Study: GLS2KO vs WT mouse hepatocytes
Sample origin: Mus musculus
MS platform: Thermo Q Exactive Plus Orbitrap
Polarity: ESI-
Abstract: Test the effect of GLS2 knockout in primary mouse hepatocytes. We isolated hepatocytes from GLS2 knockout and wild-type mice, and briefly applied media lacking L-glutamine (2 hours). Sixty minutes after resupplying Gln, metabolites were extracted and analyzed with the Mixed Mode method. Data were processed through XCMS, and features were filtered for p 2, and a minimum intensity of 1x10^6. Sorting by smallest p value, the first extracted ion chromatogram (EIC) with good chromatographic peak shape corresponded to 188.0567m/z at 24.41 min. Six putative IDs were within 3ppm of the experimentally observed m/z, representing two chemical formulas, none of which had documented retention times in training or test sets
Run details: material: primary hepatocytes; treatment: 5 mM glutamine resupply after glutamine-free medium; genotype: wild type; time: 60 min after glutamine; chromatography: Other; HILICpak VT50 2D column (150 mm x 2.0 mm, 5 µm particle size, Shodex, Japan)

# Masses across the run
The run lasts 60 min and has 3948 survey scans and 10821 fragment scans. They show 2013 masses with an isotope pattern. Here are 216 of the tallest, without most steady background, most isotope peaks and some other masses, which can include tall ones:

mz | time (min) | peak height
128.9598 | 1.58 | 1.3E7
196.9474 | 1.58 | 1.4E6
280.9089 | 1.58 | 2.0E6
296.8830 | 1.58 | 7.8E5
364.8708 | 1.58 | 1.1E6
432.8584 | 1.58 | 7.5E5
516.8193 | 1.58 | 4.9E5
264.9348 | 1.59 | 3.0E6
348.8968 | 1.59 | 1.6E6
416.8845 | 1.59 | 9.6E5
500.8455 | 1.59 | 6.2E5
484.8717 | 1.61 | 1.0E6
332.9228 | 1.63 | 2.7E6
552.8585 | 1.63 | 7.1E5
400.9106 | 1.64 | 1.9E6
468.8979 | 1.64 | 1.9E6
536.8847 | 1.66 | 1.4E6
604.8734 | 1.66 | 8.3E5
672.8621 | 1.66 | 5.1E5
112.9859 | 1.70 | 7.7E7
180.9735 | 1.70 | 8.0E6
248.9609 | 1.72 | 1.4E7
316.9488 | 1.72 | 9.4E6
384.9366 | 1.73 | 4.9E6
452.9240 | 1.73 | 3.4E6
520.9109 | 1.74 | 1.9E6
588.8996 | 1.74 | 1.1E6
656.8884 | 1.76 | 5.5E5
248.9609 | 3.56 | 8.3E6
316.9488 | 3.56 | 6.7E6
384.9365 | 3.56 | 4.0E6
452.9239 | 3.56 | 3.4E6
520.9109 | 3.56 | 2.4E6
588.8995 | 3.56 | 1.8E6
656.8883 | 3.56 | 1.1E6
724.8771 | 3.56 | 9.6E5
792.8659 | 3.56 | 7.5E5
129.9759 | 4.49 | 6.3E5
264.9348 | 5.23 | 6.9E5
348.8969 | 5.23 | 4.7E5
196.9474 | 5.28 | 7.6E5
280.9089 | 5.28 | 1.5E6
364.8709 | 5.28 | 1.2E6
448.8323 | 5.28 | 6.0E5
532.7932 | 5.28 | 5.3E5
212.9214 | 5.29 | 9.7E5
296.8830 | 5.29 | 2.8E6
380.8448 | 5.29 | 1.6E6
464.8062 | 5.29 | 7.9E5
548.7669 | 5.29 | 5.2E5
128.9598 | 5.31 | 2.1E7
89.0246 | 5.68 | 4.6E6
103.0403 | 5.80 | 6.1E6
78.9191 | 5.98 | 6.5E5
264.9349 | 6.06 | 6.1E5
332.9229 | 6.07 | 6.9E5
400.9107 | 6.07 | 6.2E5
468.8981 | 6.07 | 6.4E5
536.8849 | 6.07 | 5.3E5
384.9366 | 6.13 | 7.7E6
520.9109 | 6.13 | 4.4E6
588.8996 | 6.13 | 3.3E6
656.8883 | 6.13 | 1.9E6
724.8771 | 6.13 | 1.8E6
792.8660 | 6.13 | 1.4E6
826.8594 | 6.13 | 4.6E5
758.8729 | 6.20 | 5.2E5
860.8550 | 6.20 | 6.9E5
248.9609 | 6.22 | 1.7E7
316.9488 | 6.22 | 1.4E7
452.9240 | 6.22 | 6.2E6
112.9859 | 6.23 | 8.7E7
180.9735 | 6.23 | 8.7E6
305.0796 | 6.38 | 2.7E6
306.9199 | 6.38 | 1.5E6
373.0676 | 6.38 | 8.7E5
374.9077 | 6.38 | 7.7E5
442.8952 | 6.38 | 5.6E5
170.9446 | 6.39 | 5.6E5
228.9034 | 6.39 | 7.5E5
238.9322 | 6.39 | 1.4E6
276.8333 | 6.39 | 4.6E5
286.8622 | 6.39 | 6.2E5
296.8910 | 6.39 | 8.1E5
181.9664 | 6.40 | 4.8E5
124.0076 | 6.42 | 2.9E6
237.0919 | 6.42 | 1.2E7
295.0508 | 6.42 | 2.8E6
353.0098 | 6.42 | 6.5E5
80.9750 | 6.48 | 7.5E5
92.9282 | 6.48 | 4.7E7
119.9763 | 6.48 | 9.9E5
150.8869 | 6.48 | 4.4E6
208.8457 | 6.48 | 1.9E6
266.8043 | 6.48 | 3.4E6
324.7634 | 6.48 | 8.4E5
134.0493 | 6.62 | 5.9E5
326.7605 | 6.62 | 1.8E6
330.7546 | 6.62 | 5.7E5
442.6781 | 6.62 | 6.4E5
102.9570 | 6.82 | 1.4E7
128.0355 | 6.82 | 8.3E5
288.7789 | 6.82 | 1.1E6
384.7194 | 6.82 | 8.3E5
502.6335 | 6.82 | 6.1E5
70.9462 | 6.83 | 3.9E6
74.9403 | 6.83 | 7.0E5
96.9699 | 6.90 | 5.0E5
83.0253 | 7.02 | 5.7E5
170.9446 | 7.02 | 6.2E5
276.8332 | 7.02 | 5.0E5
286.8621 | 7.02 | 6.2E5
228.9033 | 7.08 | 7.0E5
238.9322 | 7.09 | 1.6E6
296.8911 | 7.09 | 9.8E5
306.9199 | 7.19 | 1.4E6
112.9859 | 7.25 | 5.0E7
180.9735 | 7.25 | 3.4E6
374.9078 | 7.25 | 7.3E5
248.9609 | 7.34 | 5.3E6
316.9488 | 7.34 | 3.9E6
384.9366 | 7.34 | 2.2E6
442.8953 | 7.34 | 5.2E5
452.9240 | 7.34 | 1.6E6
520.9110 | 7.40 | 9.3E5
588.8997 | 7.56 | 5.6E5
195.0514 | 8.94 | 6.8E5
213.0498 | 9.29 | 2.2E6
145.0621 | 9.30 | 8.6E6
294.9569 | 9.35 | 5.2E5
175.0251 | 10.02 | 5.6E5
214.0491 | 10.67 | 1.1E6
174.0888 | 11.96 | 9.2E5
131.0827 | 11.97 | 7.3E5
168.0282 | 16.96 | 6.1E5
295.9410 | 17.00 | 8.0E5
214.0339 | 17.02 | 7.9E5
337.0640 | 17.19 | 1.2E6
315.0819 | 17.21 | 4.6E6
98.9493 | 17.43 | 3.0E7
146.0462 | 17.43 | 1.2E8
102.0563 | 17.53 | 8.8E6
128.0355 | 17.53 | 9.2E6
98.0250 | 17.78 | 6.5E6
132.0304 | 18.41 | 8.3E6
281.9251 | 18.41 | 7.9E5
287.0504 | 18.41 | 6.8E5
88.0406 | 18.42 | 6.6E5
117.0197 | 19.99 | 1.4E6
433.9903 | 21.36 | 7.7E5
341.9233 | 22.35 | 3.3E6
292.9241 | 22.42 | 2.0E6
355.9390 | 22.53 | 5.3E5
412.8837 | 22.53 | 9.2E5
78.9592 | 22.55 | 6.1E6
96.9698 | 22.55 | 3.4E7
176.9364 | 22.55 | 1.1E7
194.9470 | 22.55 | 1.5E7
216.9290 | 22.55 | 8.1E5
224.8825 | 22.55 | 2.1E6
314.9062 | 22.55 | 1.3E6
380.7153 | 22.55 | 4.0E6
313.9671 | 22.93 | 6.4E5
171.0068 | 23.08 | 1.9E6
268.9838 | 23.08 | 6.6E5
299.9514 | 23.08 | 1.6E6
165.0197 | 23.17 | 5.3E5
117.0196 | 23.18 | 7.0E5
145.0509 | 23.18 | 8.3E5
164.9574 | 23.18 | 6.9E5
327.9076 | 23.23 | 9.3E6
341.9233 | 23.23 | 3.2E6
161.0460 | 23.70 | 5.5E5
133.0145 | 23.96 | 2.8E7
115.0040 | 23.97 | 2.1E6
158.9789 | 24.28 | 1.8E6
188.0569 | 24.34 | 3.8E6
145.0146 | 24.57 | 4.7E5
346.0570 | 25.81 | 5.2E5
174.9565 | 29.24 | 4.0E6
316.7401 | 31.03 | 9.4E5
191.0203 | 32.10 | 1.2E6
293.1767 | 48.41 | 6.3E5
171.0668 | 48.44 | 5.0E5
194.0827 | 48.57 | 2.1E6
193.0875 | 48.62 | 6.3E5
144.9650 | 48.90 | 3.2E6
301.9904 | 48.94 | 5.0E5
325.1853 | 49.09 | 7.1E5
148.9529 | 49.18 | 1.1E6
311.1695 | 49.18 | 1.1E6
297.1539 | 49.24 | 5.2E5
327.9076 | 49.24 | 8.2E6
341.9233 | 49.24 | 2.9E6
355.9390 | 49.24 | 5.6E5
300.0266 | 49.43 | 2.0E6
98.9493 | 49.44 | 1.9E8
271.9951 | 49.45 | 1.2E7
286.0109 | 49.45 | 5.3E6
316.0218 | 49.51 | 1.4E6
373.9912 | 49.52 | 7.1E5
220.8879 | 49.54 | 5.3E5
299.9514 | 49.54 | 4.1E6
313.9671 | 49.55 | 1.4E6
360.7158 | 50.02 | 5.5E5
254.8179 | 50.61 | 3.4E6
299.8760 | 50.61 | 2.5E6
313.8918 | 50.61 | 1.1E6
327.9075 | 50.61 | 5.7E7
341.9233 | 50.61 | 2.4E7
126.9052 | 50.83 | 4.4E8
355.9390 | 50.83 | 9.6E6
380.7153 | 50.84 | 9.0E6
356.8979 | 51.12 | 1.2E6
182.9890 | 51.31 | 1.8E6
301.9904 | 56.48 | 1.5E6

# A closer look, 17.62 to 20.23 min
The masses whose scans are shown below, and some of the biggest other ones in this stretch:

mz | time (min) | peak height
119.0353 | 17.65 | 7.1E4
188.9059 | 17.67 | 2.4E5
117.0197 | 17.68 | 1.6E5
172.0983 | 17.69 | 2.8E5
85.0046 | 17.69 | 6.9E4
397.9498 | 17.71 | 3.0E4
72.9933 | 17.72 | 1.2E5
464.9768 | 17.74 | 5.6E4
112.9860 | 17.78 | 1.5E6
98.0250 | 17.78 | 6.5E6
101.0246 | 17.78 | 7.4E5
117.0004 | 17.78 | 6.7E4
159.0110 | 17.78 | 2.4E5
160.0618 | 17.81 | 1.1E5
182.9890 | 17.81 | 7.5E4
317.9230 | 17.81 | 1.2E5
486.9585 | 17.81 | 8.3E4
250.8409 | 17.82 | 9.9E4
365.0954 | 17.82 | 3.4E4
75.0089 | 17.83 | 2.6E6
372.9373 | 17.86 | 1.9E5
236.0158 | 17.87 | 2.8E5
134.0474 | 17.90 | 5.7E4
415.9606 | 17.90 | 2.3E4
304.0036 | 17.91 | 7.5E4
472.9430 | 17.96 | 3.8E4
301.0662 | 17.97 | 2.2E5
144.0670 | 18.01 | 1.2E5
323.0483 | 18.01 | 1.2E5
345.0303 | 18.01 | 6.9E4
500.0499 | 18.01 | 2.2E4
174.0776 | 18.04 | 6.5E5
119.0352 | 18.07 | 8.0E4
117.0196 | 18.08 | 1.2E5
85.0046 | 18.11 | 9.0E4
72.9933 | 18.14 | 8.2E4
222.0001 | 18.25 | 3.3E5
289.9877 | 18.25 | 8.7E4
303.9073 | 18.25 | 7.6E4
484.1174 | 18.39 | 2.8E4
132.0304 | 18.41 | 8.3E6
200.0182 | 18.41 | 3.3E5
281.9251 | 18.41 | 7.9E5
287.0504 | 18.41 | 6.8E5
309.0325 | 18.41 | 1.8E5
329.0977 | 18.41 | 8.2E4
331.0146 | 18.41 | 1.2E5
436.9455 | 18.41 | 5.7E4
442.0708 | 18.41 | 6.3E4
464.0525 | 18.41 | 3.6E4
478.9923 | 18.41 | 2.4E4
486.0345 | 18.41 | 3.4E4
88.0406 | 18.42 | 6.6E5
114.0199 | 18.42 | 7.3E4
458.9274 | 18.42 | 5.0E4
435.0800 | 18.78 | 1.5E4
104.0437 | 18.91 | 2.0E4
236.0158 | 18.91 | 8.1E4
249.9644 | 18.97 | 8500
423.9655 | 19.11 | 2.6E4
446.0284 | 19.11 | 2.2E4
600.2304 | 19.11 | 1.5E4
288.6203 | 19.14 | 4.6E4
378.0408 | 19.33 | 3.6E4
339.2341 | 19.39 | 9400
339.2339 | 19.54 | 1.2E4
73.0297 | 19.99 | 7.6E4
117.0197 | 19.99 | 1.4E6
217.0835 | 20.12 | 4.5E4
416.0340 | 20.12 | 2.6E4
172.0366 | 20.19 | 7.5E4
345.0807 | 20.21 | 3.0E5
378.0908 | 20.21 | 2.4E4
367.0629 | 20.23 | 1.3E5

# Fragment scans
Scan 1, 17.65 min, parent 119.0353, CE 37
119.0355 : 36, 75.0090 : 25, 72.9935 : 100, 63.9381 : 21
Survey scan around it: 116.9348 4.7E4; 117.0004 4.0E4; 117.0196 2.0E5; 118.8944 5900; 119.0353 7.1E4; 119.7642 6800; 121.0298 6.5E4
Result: Ion formula C4H7O4-; adduct and structure open. Confidence 1.00.
Fragment ions: 119.0355 = C4H7O4- precursor; 75.0090 = C2H3O3- (loss of C2H4O); 72.9935 = C2HO3- (loss of C2H6O)

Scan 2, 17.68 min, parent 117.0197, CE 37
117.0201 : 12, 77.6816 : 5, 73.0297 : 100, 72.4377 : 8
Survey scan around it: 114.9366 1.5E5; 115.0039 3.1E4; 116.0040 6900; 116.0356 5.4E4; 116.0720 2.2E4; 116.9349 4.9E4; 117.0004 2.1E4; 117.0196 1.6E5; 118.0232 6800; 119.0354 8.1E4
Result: C4H5O4-; most likely C4H6O4 as [M-H]-. No structure assigned. This scan alone may not settle the call. Confidence 0.90.
Chance of each structure for C4H6O4 [M-H]-: Succinic acid, O=C(O)CCC(=O)O, p=0.43; Methylmalonic acid, CC(C(=O)O)C(=O)O, p=0.06; CC(O)C(=O)C(=O)O, p=0.05; not listed, p=0.46
Fragment ions: 117.0201 = C4H5O4- precursor; 73.0297 = C3H5O2- (loss of CO2)

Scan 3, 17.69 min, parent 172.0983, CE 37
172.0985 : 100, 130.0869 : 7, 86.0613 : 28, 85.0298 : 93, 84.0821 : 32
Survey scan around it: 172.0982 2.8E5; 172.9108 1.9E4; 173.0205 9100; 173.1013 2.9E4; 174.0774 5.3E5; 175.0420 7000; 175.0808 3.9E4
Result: Ion formula C8H14NO3-; adduct and structure open. Confidence 1.00.
Fragment ions: 172.0985 = C8H14NO3- precursor; 130.0869 = C6H12NO2- (loss of C2H2O); 86.0613 = C4H8NO- (loss of C4H6O2); 85.0298 = C4H5O2- (loss of C4H9NO); 84.0821 = C5H10N- (loss of C3H4O3)

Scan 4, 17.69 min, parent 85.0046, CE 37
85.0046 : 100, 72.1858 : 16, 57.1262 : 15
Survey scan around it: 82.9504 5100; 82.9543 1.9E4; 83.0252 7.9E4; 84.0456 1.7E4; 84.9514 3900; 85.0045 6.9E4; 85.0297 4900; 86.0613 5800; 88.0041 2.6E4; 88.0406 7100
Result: Ion formula C2HN2O2-; adduct and structure open. This scan alone may not settle the call.

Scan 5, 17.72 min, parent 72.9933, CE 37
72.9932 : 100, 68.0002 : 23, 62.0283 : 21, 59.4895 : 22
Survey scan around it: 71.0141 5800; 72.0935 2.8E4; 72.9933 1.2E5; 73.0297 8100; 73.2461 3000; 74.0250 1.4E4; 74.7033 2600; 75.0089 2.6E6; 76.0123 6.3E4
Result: Tentative composition C2HO3-. May be an in-source fragment.

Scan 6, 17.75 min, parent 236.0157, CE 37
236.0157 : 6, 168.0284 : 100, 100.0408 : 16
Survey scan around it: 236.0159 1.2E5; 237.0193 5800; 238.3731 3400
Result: Reads as salt cluster ion (C6H8NO6Na2-). Confidence 0.97.

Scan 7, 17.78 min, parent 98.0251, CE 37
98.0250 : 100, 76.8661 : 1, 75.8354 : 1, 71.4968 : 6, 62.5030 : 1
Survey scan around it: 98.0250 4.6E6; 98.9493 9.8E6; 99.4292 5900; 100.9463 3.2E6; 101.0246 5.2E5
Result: Tentative composition C4H4NO2-. May be an in-source fragment.

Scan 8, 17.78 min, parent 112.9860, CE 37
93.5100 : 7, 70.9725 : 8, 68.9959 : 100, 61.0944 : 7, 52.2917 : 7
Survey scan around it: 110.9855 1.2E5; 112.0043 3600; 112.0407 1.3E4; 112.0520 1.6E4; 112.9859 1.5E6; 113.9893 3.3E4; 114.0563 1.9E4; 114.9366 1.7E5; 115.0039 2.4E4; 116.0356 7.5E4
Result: C2F3O2-; most likely C2HF3O2 as [M-H]-. No structure assigned. This scan alone may not settle the call. Confidence 0.92.
Chance of each structure for C2HF3O2 [M-H]-: Trifluoroacetic acid, O=C(O)C(F)(F)F, p=0.42; 2,2-difluoro-2-hydroxyacetyl fluoride, O=C(F)C(O)(F)F, p=0.16; fluoro 2,2-difluoroacetate, O=C(OF)C(F)F, p=0.03; not listed, p=0.39
Fragment ions: 68.9959 = CF3- (loss of CO2)

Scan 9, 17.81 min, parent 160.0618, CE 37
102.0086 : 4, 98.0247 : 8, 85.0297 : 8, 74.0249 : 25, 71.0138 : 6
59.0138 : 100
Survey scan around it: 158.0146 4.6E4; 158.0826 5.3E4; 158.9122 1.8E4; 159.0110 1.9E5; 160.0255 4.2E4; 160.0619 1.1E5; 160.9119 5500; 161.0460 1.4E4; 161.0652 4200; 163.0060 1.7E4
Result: Ion formula C6H10NO4-; adduct and structure open. Confidence 1.00.
Fragment ions: 98.0247 = C4H4NO2- (loss of C2H6O2); 85.0297 = C4H5O2- (loss of C2H5NO2); 74.0249 = C2H4NO2- (loss of C4H6O2); 71.0138 = C3H3O2- (loss of C3H7NO2); 59.0138 = C2H3O2-

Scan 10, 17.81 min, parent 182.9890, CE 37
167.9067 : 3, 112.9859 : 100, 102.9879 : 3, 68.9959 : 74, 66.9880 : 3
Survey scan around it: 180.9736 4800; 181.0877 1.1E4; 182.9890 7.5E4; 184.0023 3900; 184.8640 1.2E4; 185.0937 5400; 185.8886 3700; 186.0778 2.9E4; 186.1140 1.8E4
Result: Ion formula C3HF6O2-; adduct and structure open. Confidence 1.00.
Fragment ions: 112.9859 = C2F3O2- (loss of CHF3); 68.9959 = CF3-

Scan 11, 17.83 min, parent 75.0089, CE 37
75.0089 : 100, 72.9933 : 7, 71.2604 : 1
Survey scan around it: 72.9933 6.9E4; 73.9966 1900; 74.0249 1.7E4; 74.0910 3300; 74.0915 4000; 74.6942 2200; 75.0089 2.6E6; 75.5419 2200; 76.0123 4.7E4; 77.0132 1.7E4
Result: Tentative composition C2H3O3-. May be an in-source fragment.

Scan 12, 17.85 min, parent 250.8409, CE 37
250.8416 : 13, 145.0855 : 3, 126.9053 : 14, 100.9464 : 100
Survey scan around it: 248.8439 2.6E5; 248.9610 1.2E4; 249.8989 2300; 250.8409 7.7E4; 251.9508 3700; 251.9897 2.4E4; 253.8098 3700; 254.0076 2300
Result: Likely inorganic or metal-containing ion. Confidence 0.65.

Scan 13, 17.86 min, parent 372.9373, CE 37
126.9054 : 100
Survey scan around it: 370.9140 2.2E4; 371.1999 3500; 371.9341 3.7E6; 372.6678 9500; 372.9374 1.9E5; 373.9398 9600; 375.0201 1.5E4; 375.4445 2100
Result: Likely inorganic or metal-containing ion. Confidence 0.65.

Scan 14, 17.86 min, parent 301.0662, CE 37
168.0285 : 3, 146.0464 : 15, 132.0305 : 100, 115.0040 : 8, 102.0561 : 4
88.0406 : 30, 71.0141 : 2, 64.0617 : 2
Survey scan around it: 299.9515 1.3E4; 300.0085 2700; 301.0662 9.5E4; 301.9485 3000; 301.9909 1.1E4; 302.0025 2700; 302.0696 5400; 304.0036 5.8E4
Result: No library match. Formula: undetermined.

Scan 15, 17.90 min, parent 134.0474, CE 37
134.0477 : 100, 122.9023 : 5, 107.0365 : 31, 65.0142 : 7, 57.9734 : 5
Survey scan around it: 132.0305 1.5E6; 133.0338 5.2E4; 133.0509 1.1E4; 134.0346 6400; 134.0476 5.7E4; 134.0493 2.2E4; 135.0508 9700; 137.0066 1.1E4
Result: Ion formula C5H4N5-; adduct and structure open. Confidence 1.00.
Fragment ions: 134.0477 = C5H4N5- precursor; 107.0365 = C4H3N4- (loss of HCN); 65.0142 = C3HN2- (loss of C2H3N3)

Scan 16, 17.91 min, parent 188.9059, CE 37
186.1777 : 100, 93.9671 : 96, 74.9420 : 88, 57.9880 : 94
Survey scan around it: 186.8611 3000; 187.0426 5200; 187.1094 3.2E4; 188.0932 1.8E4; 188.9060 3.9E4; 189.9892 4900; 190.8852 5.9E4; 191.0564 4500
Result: Likely inorganic or metal-containing ion. Confidence 0.65.

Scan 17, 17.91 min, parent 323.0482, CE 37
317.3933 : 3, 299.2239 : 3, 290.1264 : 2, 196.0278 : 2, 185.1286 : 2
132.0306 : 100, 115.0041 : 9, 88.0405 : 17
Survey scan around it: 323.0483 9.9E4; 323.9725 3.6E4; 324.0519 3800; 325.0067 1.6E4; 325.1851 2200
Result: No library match. Ranked ion formulas (unconfirmed): C8H11N4O10-, score 0.35.

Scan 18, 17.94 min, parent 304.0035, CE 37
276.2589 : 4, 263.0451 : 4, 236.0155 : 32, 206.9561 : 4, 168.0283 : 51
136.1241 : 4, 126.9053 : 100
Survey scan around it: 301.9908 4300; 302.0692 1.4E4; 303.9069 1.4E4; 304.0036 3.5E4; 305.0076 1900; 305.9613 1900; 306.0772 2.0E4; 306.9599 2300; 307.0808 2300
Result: Reads as salt cluster ion (C7H9NO8Na3-). This scan alone may not settle the call. Confidence 0.95.

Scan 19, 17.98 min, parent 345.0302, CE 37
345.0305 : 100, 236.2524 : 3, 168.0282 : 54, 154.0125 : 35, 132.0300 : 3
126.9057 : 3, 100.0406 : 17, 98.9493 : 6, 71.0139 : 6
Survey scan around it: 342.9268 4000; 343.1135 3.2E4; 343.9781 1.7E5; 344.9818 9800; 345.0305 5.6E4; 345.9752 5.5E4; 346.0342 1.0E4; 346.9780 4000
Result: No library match. Formula: undetermined.

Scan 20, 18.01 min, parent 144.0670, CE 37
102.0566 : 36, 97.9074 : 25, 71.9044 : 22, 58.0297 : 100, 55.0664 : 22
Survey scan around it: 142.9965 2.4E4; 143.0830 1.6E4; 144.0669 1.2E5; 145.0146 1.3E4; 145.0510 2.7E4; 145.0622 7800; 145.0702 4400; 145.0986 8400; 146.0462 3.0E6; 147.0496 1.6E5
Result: C6H10NO3-; most likely C6H11NO3 as [M-H]-. No structure assigned. Confidence 0.99. Likely class: Carboxylic acids and derivatives.
Chance of each structure for C6H11NO3 [M-H]-: 4-acetamidobutanoate, CC(=O)NCCCC(=O)O, p=0.11; 3-acetamidobutanoic acid, CC(=O)NC(C)CC(=O)O, p=0.11; not listed, p=0.78
Fragment ions: 102.0566 = C4H8NO2- (loss of C2H2O); 58.0297 = C2H4NO- (loss of C4H6O2)

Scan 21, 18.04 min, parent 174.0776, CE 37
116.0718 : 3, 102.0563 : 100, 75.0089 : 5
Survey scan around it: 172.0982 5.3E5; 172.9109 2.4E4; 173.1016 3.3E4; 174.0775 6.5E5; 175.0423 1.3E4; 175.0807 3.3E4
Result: C7H12NO4-; most likely C7H13NO4 as [M-H]-. No structure assigned. Confidence 0.98.
Fragment ions: 102.0563 = C4H8NO2- (loss of C3H4O2); 75.0089 = C2H3O3- (loss of C5H9NO)

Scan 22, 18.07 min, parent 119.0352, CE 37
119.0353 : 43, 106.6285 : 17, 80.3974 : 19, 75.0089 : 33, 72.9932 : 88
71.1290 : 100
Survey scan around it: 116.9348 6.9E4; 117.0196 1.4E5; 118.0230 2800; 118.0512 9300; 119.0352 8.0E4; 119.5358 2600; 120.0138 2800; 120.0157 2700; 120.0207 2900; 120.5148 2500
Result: Ion formula C4H7O4-; adduct and structure open.

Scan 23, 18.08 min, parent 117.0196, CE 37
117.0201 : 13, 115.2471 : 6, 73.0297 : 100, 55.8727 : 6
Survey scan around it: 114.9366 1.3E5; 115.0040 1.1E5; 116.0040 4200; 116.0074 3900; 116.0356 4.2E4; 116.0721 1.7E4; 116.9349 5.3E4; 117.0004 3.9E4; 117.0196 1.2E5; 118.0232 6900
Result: C4H5O4-; most likely C4H6O4 as [M-H]-. No structure assigned. This scan alone may not settle the call. Confidence 0.91.
Chance of each structure for C4H6O4 [M-H]-: Succinic acid, O=C(O)CCC(=O)O, p=0.37; CC(O)C(=O)C(=O)O, p=0.05; Methylmalonic acid, CC(C(=O)O)C(=O)O, p=0.05; not listed, p=0.53
Fragment ions: 117.0201 = C4H5O4- precursor; 73.0297 = C3H5O2- (loss of CO2)

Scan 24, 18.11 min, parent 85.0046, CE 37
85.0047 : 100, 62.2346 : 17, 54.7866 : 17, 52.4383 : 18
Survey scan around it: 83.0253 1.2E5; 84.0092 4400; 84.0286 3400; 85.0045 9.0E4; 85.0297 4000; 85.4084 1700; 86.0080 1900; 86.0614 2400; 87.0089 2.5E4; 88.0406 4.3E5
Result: Ion formula C2HN2O2-; adduct and structure open. This scan alone may not settle the call.

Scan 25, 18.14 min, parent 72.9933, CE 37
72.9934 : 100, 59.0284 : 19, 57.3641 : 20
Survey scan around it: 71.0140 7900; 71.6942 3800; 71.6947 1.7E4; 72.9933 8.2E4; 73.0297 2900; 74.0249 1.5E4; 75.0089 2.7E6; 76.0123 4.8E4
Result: Tentative composition C2HO3-. May be an in-source fragment.

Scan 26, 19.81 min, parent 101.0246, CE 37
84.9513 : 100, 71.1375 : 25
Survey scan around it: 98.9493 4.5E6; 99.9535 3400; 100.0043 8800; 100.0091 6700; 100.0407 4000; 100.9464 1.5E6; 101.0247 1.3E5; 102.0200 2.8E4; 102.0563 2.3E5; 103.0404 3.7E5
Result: Ion formula C4H5O3-; adduct and structure open. Another ion of the same compound would help confirm this. The spectrum may be mixed.

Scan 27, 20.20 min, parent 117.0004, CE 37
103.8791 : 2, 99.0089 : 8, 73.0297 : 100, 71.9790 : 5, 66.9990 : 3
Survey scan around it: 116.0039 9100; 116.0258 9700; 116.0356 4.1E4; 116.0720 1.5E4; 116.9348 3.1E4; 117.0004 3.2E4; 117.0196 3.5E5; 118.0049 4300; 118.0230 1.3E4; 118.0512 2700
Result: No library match. Formula: undetermined. The spectrum may be mixed.

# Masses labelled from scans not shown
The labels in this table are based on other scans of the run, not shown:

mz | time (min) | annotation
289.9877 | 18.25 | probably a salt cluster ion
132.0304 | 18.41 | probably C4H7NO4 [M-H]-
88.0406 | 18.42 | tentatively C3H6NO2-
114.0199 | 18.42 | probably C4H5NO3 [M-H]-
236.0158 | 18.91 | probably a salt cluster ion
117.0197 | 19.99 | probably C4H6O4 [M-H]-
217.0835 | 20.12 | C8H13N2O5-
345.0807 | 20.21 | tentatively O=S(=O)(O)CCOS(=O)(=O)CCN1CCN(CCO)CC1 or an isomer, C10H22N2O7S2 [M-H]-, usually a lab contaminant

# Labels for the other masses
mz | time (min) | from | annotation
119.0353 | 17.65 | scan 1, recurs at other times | C4H7O4- (perhaps background, or a peak's tail)
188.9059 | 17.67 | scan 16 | probably an inorganic or metal-containing ion
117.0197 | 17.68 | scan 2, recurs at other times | probably C4H6O4 [M-H]- (perhaps background, or a peak's tail)
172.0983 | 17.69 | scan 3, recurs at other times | C8H14NO3- (perhaps background, or a peak's tail)
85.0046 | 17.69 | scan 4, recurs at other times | probably C2HN2O2- (perhaps background, or a peak's tail)
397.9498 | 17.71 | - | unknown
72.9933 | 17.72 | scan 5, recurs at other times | tentatively C2HO3- (perhaps background, or a peak's tail)
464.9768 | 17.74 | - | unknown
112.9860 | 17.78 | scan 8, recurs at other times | probably C2HF3O2 [M-H]- (perhaps background, or a peak's tail)
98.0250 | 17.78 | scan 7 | tentatively C4H4NO2-
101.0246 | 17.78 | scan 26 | probably C4H5O3- (the spectrum may be mixed)
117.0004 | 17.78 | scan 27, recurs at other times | unknown (perhaps background, or a peak's tail)
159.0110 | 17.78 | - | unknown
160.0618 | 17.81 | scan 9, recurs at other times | C6H10NO4- (perhaps background, or a peak's tail)
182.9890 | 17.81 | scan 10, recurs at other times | C3HF6O2- (perhaps background, or a peak's tail)
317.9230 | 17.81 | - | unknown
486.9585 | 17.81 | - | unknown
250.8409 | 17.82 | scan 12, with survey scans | probably an isotope peak of 248.8438
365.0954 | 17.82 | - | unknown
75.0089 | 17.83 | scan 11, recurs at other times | tentatively C2H3O3- (perhaps background, or a peak's tail)
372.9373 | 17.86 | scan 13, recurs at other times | probably an inorganic or metal-containing ion (perhaps background, or a peak's tail)
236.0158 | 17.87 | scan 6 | probably a salt cluster ion
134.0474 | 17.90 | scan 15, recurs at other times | C5H4N5- (perhaps background, or a peak's tail)
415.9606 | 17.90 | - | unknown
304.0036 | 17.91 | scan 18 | probably a salt cluster ion
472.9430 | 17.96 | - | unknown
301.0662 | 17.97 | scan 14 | unknown
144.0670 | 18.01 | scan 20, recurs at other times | probably C6H11NO3 [M-H]- (perhaps background, or a peak's tail)
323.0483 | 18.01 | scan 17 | unknown
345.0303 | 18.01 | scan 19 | unknown
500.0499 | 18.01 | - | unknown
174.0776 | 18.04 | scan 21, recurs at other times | probably C7H13NO4 [M-H]- (perhaps background, or a peak's tail)
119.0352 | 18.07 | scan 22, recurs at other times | probably C4H7O4- (perhaps background, or a peak's tail)
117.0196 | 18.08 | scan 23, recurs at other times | probably C4H6O4 [M-H]- (perhaps background, or a peak's tail)
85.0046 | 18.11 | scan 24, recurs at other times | probably C2HN2O2- (perhaps background, or a peak's tail)
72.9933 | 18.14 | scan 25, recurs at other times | tentatively C2HO3- (perhaps background, or a peak's tail)
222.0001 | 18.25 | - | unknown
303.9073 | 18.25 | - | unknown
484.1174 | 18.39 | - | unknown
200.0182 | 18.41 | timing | probably [M-H+HCOONa]- of the molecule that gives 132.0304 (C4H7NO4)
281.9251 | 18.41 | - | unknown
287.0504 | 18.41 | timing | probably [2M+Na-2H]- of the molecule that gives 132.0304 (C4H7NO4)
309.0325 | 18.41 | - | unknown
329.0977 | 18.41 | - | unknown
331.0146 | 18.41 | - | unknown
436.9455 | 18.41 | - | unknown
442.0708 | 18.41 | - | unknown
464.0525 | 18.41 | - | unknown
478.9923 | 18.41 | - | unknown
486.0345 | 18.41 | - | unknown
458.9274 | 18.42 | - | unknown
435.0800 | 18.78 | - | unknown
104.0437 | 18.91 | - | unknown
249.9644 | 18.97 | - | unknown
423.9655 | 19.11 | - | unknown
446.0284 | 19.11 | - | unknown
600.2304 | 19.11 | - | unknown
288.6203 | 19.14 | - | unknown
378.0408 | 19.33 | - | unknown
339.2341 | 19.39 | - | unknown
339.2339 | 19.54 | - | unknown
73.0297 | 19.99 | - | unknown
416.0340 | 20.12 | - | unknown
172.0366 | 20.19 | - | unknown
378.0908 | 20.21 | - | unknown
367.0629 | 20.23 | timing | probably [M+Na-2H]- of the molecule that gives 345.0807 (tentatively O=S(=O)(O)CCOS(=O)(=O)CCN1CCN(CCO)CC1 or an isomer), usually a lab contaminant

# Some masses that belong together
- At 18.41 min, 3 masses probably come from one molecule, C4H7NO4: 132.0304 [M-H]-, 200.0182 [M-H+HCOONa]- and 287.0504 [2M+Na-2H]-.
- At 20.21 min, 2 masses probably come from one molecule, tentatively O=S(=O)(O)CCOS(=O)(=O)CCN1CCN(CCO)CC1 or an isomer (C10H22N2O7S2), usually a lab contaminant: 345.0807 [M-H]- and 367.0629 [M+Na-2H]-.